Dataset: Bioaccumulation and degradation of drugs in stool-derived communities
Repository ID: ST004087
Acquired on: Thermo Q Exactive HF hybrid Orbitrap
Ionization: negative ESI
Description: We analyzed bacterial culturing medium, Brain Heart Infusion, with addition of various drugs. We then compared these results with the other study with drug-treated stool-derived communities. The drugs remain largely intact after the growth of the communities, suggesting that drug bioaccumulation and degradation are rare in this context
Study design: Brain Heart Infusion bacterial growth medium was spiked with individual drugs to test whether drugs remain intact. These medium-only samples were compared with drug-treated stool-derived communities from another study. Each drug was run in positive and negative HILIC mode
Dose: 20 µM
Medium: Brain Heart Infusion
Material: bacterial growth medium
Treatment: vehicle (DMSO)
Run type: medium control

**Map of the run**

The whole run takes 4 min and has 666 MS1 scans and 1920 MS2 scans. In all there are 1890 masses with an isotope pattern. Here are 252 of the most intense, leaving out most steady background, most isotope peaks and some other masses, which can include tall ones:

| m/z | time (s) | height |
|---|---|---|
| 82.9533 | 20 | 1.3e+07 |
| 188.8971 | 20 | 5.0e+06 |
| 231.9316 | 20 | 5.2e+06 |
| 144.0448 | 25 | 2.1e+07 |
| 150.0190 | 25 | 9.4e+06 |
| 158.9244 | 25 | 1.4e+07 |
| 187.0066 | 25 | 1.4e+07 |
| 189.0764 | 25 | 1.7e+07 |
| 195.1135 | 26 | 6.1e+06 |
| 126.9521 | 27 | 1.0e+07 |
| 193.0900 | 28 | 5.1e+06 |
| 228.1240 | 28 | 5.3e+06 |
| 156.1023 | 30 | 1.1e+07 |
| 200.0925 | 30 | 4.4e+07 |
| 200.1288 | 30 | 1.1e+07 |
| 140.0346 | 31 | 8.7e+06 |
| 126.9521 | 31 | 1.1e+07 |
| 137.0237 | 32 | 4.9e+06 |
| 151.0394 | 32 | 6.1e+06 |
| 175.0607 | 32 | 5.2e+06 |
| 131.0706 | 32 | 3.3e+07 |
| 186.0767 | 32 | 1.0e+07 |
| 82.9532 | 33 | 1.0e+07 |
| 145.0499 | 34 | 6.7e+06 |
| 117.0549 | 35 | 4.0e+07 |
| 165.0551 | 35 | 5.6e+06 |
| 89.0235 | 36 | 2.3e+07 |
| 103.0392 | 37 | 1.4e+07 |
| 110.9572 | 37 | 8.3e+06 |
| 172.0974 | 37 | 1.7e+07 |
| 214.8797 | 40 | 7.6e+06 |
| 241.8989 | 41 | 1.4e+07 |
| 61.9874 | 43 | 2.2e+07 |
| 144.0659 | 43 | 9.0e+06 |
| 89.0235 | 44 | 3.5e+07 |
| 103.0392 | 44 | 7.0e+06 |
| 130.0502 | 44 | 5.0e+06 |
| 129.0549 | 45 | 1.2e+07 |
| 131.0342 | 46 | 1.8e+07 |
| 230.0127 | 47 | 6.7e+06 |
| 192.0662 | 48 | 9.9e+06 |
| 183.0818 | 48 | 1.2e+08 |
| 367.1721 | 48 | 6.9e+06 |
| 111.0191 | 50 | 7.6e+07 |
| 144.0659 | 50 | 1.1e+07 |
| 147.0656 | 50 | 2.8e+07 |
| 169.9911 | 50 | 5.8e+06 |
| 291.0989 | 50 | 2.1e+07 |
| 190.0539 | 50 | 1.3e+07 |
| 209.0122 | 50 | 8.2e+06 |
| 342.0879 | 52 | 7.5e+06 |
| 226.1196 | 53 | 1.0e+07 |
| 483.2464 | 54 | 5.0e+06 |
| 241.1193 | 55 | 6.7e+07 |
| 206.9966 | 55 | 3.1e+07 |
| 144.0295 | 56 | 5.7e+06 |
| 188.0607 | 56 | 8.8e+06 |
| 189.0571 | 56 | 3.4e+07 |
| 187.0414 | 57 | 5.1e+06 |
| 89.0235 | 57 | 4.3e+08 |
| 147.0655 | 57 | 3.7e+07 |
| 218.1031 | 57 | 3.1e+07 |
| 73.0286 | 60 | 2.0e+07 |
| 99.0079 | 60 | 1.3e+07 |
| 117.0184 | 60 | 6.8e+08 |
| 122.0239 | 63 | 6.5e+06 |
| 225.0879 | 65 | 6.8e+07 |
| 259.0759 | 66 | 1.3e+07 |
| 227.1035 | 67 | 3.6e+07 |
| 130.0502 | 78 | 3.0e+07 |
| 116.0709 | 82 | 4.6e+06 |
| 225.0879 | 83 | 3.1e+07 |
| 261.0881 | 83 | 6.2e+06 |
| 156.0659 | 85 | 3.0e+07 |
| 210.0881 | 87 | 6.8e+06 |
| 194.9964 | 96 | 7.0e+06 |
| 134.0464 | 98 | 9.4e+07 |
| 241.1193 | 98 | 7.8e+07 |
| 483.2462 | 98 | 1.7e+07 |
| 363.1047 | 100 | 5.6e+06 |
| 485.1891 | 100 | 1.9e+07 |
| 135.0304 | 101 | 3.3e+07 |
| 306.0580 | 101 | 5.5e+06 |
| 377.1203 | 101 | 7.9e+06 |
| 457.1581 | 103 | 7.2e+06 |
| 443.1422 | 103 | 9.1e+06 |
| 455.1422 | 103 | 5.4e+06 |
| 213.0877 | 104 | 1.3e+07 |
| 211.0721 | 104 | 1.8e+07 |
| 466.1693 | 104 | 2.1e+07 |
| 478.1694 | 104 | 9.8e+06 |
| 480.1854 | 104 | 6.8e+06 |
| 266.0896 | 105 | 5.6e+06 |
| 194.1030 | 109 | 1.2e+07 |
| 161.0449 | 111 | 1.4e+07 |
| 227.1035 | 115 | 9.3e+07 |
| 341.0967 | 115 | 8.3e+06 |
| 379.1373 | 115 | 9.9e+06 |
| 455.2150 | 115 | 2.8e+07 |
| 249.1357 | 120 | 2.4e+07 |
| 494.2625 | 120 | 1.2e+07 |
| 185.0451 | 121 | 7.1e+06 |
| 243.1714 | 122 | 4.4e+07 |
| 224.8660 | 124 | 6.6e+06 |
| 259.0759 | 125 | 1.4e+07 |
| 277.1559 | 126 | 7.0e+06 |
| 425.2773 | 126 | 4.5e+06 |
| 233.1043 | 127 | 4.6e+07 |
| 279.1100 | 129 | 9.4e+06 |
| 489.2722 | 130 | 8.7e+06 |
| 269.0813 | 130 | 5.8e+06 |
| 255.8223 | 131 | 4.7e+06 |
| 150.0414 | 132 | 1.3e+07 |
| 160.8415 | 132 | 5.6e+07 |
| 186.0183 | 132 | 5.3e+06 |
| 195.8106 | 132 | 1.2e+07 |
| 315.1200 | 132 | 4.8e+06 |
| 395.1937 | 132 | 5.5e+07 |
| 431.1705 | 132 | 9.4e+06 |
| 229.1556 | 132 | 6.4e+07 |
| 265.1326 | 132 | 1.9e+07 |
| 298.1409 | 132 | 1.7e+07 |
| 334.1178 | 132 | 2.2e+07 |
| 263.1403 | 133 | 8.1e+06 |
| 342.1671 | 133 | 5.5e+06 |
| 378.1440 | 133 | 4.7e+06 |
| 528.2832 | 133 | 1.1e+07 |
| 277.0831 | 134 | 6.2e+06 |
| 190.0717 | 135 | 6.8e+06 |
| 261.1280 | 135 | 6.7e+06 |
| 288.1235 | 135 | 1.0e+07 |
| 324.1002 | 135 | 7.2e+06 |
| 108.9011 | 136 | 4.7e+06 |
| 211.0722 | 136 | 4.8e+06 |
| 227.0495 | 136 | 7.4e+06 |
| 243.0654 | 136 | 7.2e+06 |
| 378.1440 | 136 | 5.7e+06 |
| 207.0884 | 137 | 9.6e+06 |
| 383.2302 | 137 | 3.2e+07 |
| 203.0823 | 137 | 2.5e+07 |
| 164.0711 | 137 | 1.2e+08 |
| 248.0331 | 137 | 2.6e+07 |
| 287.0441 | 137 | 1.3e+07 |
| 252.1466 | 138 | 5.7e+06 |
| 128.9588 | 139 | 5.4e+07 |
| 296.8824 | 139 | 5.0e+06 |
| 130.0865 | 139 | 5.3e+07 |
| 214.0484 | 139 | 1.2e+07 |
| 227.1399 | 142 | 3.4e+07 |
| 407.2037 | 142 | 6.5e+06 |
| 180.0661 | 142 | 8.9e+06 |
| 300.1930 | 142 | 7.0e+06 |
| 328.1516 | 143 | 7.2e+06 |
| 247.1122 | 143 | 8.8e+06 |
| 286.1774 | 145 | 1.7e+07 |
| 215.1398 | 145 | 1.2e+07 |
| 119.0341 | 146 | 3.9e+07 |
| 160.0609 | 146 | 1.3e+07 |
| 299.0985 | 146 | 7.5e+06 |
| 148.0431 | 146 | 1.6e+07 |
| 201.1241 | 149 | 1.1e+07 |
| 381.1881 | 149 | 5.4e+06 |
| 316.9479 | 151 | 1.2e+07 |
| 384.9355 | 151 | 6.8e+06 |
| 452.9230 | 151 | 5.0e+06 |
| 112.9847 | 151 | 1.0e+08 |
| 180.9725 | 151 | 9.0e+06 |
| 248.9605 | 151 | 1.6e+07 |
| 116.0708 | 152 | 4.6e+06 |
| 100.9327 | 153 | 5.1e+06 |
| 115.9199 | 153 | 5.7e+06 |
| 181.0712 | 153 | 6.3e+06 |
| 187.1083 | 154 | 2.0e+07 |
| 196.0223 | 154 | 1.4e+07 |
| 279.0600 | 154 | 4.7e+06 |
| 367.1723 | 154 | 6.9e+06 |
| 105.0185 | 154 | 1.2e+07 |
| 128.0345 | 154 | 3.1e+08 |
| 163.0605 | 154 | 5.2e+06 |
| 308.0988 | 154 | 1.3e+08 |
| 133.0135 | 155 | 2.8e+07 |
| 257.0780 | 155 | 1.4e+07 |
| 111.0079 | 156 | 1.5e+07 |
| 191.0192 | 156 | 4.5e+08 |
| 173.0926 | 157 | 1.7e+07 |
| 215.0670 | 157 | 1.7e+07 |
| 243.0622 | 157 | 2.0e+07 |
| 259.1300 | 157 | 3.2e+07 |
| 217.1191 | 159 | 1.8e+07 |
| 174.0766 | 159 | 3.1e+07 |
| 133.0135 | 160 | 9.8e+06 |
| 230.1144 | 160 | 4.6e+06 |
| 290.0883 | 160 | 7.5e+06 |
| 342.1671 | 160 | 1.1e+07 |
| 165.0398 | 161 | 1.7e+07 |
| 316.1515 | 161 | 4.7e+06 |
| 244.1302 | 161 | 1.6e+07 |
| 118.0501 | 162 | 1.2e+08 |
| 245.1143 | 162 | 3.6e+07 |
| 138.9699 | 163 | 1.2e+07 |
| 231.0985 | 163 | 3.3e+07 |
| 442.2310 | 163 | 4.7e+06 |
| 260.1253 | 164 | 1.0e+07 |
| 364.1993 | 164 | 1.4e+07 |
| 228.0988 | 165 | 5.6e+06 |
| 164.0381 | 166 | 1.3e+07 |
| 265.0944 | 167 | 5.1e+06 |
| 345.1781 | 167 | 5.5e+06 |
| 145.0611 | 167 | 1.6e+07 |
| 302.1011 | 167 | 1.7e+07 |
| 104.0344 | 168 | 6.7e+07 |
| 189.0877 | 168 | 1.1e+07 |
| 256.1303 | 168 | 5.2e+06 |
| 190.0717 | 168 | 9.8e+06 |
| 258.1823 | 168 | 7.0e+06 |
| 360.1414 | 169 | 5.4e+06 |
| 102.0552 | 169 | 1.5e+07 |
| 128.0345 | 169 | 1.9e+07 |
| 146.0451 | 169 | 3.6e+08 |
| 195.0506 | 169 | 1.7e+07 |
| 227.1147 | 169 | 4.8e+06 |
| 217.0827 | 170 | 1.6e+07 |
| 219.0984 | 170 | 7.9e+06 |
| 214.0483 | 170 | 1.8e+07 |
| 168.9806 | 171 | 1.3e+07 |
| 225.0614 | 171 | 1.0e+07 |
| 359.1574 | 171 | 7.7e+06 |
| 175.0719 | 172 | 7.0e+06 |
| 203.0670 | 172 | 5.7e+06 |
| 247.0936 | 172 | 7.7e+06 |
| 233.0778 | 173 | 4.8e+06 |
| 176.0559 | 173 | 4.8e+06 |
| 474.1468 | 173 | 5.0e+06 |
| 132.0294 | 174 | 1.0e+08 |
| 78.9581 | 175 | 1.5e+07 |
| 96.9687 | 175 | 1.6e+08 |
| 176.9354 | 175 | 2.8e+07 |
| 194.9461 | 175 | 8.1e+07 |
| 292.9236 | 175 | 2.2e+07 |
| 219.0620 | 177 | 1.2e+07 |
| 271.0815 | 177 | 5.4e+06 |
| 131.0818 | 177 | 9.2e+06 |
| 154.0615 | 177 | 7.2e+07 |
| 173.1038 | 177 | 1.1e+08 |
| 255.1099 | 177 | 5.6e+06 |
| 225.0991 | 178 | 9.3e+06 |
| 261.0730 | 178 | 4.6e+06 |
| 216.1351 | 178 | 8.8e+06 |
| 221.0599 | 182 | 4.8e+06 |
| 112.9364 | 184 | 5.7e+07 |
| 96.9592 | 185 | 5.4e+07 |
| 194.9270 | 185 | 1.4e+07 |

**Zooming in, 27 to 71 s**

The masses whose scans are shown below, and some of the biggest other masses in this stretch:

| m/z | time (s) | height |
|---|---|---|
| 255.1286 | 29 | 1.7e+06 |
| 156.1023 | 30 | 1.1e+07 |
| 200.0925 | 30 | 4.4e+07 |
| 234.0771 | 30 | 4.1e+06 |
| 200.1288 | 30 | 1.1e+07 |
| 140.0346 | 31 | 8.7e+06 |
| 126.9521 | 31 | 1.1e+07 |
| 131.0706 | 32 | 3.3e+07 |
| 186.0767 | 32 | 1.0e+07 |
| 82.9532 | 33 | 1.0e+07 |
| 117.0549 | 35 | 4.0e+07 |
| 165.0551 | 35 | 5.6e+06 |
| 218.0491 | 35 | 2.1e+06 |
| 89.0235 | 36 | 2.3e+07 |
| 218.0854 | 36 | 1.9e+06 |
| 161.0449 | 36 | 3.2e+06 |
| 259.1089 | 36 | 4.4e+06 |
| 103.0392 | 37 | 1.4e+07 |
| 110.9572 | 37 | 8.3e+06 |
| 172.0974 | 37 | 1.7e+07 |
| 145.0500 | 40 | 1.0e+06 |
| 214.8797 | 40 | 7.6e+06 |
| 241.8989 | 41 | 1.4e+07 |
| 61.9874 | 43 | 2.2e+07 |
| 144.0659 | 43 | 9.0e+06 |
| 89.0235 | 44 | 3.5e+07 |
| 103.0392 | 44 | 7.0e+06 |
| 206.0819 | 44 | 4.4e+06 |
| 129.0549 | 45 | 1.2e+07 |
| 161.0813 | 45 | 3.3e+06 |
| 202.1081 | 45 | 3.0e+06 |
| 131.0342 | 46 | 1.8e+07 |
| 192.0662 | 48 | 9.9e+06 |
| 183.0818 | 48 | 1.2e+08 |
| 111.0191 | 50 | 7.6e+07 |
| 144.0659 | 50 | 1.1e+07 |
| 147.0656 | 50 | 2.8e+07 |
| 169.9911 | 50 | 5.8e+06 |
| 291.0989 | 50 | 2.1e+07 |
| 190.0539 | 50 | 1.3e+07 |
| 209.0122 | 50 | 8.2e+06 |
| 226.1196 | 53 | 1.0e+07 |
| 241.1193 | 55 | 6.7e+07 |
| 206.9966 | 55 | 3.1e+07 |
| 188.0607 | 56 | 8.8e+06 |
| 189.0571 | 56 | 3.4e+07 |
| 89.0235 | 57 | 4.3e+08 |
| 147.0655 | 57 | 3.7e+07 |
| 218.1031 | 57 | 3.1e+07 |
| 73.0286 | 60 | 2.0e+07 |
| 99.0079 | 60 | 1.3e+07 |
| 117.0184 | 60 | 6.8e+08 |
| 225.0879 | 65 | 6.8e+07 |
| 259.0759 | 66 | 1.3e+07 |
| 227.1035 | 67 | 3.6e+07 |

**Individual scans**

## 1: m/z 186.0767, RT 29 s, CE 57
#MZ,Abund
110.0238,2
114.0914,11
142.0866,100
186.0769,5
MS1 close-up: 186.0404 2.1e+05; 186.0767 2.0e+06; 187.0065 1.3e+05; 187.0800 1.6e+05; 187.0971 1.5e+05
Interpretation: Ion C8H12NO4-, likely [M-H]- of C8H13NO4; structure open. (p = 0.97).
Peak formulas, by exact mass: 114.0914: C6H12NO- | 142.0866: C7H12NO2- | 186.0769: C8H12NO4- (precursor)

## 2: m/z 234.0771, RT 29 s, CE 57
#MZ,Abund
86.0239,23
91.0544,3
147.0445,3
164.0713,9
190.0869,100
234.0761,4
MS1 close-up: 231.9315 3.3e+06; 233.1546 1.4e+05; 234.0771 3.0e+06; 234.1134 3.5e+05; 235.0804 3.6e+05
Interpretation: Ion C12H12NO4-, likely [M-H]- of C12H13NO4; structure open. (p = 0.99). Likely class: Carboxylic acids and derivatives.
Ranked candidates for C12H13NO4 [M-H]-: 2-(2-oxopropanoylamino)-3-phenylpropanoic acid, CC(=O)C(=O)NC(Cc1ccccc1)C(=O)O (29%) | 2-[[(2S)-oxirane-2-carbonyl]amino]-3-phenylpropanoic acid, O=C(O)C(Cc1ccccc1)NC(=O)C1CO1 (5%) | 2-(2-carboxyethylideneamino)-3-phenylpropanoic acid, O=C(O)CC=NC(Cc1ccccc1)C(=O)O (4%) | other (62%)
Peak formulas, by exact mass: 86.0239: C3H4NO2- | 164.0713: C9H10NO2- | 190.0869: C11H12NO2- | 234.0761: C12H12NO4- (precursor)

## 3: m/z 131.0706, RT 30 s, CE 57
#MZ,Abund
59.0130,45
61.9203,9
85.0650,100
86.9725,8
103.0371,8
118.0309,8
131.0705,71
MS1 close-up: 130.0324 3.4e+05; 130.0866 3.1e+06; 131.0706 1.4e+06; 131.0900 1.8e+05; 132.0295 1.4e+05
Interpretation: Composition C6H11O3-; not identified further. (p = 1.00).
Peak formulas, by exact mass: 59.0130: C2H3O2- | 85.0650: C5H9O- | 131.0705: C6H11O3- (precursor)

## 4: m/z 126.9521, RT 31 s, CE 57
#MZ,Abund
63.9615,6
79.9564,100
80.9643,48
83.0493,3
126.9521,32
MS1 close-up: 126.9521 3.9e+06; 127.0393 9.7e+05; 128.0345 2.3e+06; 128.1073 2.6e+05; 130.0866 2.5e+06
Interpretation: Ion CH3O3S2-, likely [M-H]- of CH4O3S2; structure open. (p = 0.99).
Ranked candidates for CH4O3S2 [M-H]-: sulfanylmethanesulfonic acid, O=S(=O)(O)CS (38%) | sulfosulfanylmethane, CSS(=O)(=O)O (37%) | other (25%)
Peak formulas, by exact mass: 80.9643: HO3S- | 126.9521: CH3O3S2- (precursor)

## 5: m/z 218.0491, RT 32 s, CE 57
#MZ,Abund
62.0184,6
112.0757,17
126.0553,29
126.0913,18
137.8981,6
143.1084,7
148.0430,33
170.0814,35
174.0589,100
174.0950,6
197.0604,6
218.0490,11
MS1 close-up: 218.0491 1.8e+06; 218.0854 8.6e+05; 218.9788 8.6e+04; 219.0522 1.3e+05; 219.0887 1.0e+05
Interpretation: Ion C8H12NO4S-, likely [M-H]- of C8H13NO4S; structure open. (p = 0.97). Likely class: Carboxylic acids and derivatives.
Ranked candidates for C8H13NO4S [M-H]-: CSCCC(NC(=O)C(C)=O)C(=O)O (in silico) (21%) | other (79%)
Peak formulas, by exact mass: 112.0757: C6H10NO- | 126.0553: C6H8NO2- | 126.0913: C7H12NO- | 148.0430: C5H10NO2S- | 170.0814: C8H12NO3- | 174.0589: C7H12NO2S- | 218.0490: C8H12NO4S- (precursor)

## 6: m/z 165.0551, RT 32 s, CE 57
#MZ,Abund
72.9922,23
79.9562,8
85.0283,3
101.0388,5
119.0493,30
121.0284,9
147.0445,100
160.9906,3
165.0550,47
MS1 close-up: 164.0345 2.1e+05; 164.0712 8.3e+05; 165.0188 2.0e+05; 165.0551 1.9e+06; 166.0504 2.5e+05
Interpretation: Composition C9H9O3-; not identified further. (p = 1.00).
Peak formulas, by exact mass: 72.9922: C2HO3- | 101.0388: C8H5- | 119.0493: C8H7O- | 121.0284: C7H5O2- | 147.0445: C9H7O2- | 165.0550: C9H9O3- (precursor)

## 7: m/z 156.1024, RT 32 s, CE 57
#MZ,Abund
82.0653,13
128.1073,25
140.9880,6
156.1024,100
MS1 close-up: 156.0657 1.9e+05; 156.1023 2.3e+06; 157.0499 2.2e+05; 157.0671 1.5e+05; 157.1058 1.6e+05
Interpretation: Composition C8H14NO2-; not identified further. (p = 0.99).
Peak formulas, by exact mass: 82.0653: C5H8N- | 128.1073: C7H14NO- | 156.1024: C8H14NO2- (precursor)

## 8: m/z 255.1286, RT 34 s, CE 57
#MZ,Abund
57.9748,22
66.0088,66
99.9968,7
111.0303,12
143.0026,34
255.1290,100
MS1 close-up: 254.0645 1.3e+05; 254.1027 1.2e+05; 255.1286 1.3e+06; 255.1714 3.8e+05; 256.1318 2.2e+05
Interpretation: Ion C11H19N4OS-, likely [M-H]- of C11H20N4OS; structure open. (p = 0.97).
Peak formulas, by exact mass: 57.9748: CNS- | 255.1290: C11H19N4OS- (precursor)

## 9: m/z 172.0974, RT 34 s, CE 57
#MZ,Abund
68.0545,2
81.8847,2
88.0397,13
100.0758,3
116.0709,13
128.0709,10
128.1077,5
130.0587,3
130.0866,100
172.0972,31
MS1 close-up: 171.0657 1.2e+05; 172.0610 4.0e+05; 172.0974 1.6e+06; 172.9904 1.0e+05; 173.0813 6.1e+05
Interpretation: Ion C8H14NO3-, likely [M-H]- of C8H15NO3; structure open. (p = 0.99). Likely class: Carboxylic acids and derivatives.
Ranked candidates for C8H15NO3 [M-H]-: N-acetyl-l-leucine, CC(=O)NC(CC(C)C)C(=O)O (44%) | N-Acetyl-allo-isoleucine, CCC(C)C(NC(C)=O)C(=O)O (8%) | other (48%)
Peak formulas, by exact mass: 88.0397: C3H6NO2- | 116.0709: C5H10NO2- | 128.0709: C6H10NO2- | 128.1077: C7H14NO- | 130.0866: C6H12NO2- | 172.0972: C8H14NO3- (precursor)

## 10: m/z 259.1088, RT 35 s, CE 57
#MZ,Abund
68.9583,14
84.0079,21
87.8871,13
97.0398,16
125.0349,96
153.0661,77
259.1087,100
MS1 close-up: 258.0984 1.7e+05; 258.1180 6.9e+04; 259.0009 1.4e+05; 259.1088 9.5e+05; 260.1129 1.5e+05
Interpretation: Composition C14H15N2O3-; not identified further. (p = 1.00). Likely class: Carboxylic acids and derivatives.
Peak formulas, by exact mass: 84.0079: C3H2NO2- | 97.0398: C4H5N2O- | 125.0349: C5H5N2O2- | 153.0661: C7H9N2O2- | 259.1087: C14H15N2O3- (precursor)

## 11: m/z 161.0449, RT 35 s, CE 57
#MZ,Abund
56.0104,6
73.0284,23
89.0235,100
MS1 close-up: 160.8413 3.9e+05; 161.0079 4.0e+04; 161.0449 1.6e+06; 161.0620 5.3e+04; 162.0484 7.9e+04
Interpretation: Composition C6H9O5-; not identified further. (p = 1.00).
Peak formulas, by exact mass: 73.0284: C3H5O2- | 89.0235: C3H5O3-

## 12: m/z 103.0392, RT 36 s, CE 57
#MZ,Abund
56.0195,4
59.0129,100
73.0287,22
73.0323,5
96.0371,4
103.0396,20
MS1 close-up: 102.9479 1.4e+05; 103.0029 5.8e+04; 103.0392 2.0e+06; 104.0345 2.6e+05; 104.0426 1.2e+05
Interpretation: Composition C4H7O3-; not identified further. (p = 0.99).
Peak formulas, by exact mass: 59.0129: C2H3O2- | 73.0287: C3H5O2- | 103.0396: C4H7O3- (precursor)

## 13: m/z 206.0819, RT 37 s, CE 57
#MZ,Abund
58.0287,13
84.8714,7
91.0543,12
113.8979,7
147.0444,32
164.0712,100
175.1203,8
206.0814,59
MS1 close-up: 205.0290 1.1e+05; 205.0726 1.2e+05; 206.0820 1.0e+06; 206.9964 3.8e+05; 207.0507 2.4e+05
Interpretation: N-acetylphenylalanine, CC(=O)NC(Cc1ccccc1)C(=O)O; C11H13NO3, [M-H]-. No standard was run. (p = 0.92). Likely class: Carboxylic acids and derivatives.
Ranked candidates for C11H13NO3 [M-H]-: N-acetylphenylalanine, CC(=O)NC(Cc1ccccc1)C(=O)O (92%) | other (8%)
Peak formulas, by exact mass: 58.0287: C2H4NO- | 91.0543: C7H7- (*Cc1ccccc1) | 147.0444: C9H7O2- (*C(Cc1ccccc1)C(=O)O) | 164.0712: C9H10NO2- | 206.0814: C11H12NO3- (precursor)

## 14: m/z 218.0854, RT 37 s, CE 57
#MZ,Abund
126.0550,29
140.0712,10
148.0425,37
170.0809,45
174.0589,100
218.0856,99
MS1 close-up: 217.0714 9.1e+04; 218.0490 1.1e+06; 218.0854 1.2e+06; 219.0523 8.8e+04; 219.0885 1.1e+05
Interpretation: Ion C9H16NO3S-, likely [M-H]- of C9H17NO3S; structure open. (p = 0.97). Likely class: Carboxylic acids and derivatives.
Ranked candidates for C9H17NO3S [M-H]-: Met-C4:0, CCCC(=O)NC(CCSC)C(=O)O (43%) | 2-(2-methylpropanoylamino)-4-methylsulfanylbutanoic acid, CSCCC(NC(=O)C(C)C)C(=O)O (in silico) (5%) | CSCCC(NC(C)CC=O)C(=O)O (in silico) (4%) | other (48%)
Peak formulas, by exact mass: 126.0550: C6H8NO2- | 140.0712: C7H10NO2- | 148.0425: C5H10NO2S- | 170.0809: C8H12NO3- | 174.0589: C7H12NO2S- | 218.0856: C9H16NO3S- (precursor)

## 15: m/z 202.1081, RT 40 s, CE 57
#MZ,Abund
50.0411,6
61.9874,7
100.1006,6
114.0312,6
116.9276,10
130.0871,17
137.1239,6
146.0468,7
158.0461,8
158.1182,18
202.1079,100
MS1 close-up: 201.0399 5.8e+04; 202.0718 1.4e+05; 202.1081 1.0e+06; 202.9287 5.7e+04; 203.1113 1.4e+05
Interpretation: Composition C9H16NO4-; not identified further. (p = 1.00). Likely class: Carboxylic acids and derivatives.
Peak formulas, by exact mass: 130.0871: C6H12NO2- | 158.0461: C6H8NO4- | 158.1182: C8H16NO2- | 202.1079: C9H16NO4- (precursor)

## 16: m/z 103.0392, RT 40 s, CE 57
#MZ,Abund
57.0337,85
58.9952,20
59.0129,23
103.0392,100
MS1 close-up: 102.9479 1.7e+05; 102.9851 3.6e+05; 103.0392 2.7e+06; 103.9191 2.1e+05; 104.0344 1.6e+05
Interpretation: Composition C4H7O3-; not identified further. (p = 0.99).
Peak formulas, by exact mass: 57.0337: C3H5O- | 59.0129: C2H3O2- | 103.0392: C4H7O3- (precursor)

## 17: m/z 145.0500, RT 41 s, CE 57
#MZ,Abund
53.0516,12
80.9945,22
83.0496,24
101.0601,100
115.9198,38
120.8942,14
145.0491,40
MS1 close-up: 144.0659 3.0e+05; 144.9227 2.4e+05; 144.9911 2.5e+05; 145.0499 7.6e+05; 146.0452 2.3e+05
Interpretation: Composition C6H9O4-; not identified further. (p = 1.00). Likely class: Fatty Acyls.
Peak formulas, by exact mass: 83.0496: C5H7O- | 101.0601: C5H9O2- | 145.0491: C6H9O4- (precursor)

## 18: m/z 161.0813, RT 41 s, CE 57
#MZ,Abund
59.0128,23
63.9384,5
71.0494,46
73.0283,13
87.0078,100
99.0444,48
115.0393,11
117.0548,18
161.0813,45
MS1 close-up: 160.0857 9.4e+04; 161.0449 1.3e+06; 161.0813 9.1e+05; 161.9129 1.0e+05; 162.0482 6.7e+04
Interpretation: Composition C7H13O4-; not identified further. (p = 0.97).
Ranked candidates: Mycarose, CC(O)C(O)C(C)(O)CC=O as [M-H]- (4%) | 3-hydroxy-2,2-dimethylbutanal, CC(O)C(C)(C)C=O as [M+HCOO]- (4%) | 2-but-1-enoxyethanol, CCC=COCCO as [M+HCOO]- (3%) | other (89%)
Peak formulas, by exact mass: 59.0128: C2H3O2- | 71.0494: C4H7O- | 73.0283: C3H5O2- | 87.0078: C3H3O3- | 99.0444: C5H7O2- | 115.0393: C5H7O3- | 117.0548: C5H9O3- | 161.0813: C7H13O4- (precursor)

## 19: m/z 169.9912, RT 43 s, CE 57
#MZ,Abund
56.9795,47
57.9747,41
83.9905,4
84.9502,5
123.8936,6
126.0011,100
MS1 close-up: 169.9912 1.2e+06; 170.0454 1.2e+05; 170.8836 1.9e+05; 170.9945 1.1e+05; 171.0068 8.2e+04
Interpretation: Ion C6H4NO3S-, likely [M-H]- of C6H5NO3S; structure open. (p = 0.99).
Ranked candidates for C6H5NO3S [M-H]-: 2-acetyl-1,3-thiazole-4-carboxylic acid, CC(=O)c1nc(C(=O)O)cs1 (23%) | 5-acetyl-1,3-thiazole-2-carboxylic acid, CC(=O)c1cnc(C(=O)O)s1 (4%) | 2-acetyl-1,3-thiazole-5-carboxylic acid, CC(=O)c1ncc(C(=O)O)s1 (3%) | other (70%)
Peak formulas, by exact mass: 56.9795: C2HS- | 57.9747: CNS- | 83.9905: C3H2NS- | 126.0011: C5H4NOS-

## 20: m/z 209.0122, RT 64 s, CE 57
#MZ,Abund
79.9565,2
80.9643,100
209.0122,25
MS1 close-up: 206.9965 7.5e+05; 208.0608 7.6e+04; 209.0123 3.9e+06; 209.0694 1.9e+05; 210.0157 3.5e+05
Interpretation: Ion C6H9O6S-, likely [M-H]- of C6H10O6S; structure open. (p = 1.00).
Peak formulas, by exact mass: 80.9643: HO3S- | 209.0122: C6H9O6S- (precursor)

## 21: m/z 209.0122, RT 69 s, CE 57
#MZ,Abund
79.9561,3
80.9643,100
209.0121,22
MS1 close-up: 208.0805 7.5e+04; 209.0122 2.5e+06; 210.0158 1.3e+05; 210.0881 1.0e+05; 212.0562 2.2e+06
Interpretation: Ion C6H9O6S-, likely [M-H]- of C6H10O6S; structure open. (p = 0.99).
Peak formulas, by exact mass: 80.9643: HO3S- | 209.0121: C6H9O6S- (precursor)

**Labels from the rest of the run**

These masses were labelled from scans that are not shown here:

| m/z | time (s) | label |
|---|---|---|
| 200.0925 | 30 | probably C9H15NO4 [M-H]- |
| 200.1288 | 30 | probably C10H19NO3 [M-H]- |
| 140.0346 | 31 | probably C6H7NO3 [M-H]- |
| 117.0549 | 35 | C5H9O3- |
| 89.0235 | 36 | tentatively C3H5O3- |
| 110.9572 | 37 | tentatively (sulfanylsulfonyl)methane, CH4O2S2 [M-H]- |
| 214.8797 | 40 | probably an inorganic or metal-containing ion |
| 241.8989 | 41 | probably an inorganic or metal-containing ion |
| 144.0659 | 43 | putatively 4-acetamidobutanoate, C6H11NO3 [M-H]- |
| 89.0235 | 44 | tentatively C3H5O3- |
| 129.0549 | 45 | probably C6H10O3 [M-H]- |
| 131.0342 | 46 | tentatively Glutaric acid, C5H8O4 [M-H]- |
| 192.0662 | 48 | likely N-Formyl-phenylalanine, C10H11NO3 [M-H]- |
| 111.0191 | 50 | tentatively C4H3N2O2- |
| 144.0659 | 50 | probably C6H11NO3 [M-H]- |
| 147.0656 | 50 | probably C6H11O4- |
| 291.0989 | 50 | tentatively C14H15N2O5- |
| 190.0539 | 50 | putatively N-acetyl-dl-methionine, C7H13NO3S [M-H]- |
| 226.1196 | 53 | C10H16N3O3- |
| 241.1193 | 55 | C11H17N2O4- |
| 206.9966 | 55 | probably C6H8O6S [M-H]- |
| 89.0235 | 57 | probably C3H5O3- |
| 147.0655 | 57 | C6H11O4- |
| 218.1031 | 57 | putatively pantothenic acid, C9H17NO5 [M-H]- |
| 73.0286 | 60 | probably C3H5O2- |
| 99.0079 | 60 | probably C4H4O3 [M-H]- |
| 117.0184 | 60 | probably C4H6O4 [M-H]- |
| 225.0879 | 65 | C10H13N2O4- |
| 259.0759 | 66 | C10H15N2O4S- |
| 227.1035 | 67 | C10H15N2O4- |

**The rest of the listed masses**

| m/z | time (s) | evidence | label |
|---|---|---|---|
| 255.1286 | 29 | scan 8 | probably C11H20N4OS [M-H]- |
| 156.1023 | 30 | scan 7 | C8H14NO2- |
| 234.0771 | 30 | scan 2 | probably C12H13NO4 [M-H]- |
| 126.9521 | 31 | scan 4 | probably CH4O3S2 [M-H]- |
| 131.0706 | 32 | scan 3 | C6H11O3- |
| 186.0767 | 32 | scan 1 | probably C8H13NO4 [M-H]- |
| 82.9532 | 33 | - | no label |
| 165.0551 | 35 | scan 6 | C9H9O3- |
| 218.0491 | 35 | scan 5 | probably C8H13NO4S [M-H]- |
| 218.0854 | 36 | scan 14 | probably C9H17NO3S [M-H]- |
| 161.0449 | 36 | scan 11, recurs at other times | C6H9O5- (perhaps background, or a peak's tail) |
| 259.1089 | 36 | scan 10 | C14H15N2O3- |
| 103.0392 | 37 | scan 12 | C4H7O3- |
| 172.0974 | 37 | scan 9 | probably C8H15NO3 [M-H]- |
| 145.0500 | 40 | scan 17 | C6H9O4- |
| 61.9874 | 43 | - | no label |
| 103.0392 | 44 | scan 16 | C4H7O3- |
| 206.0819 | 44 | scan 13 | N-acetylphenylalanine, C11H13NO3 [M-H]- |
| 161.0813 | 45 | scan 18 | C7H13O4- |
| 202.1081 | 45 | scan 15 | C9H16NO4- |
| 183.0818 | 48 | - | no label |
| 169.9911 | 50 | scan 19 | probably C6H5NO3S [M-H]- |
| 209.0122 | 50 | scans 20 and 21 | probably C6H10O6S [M-H]- |
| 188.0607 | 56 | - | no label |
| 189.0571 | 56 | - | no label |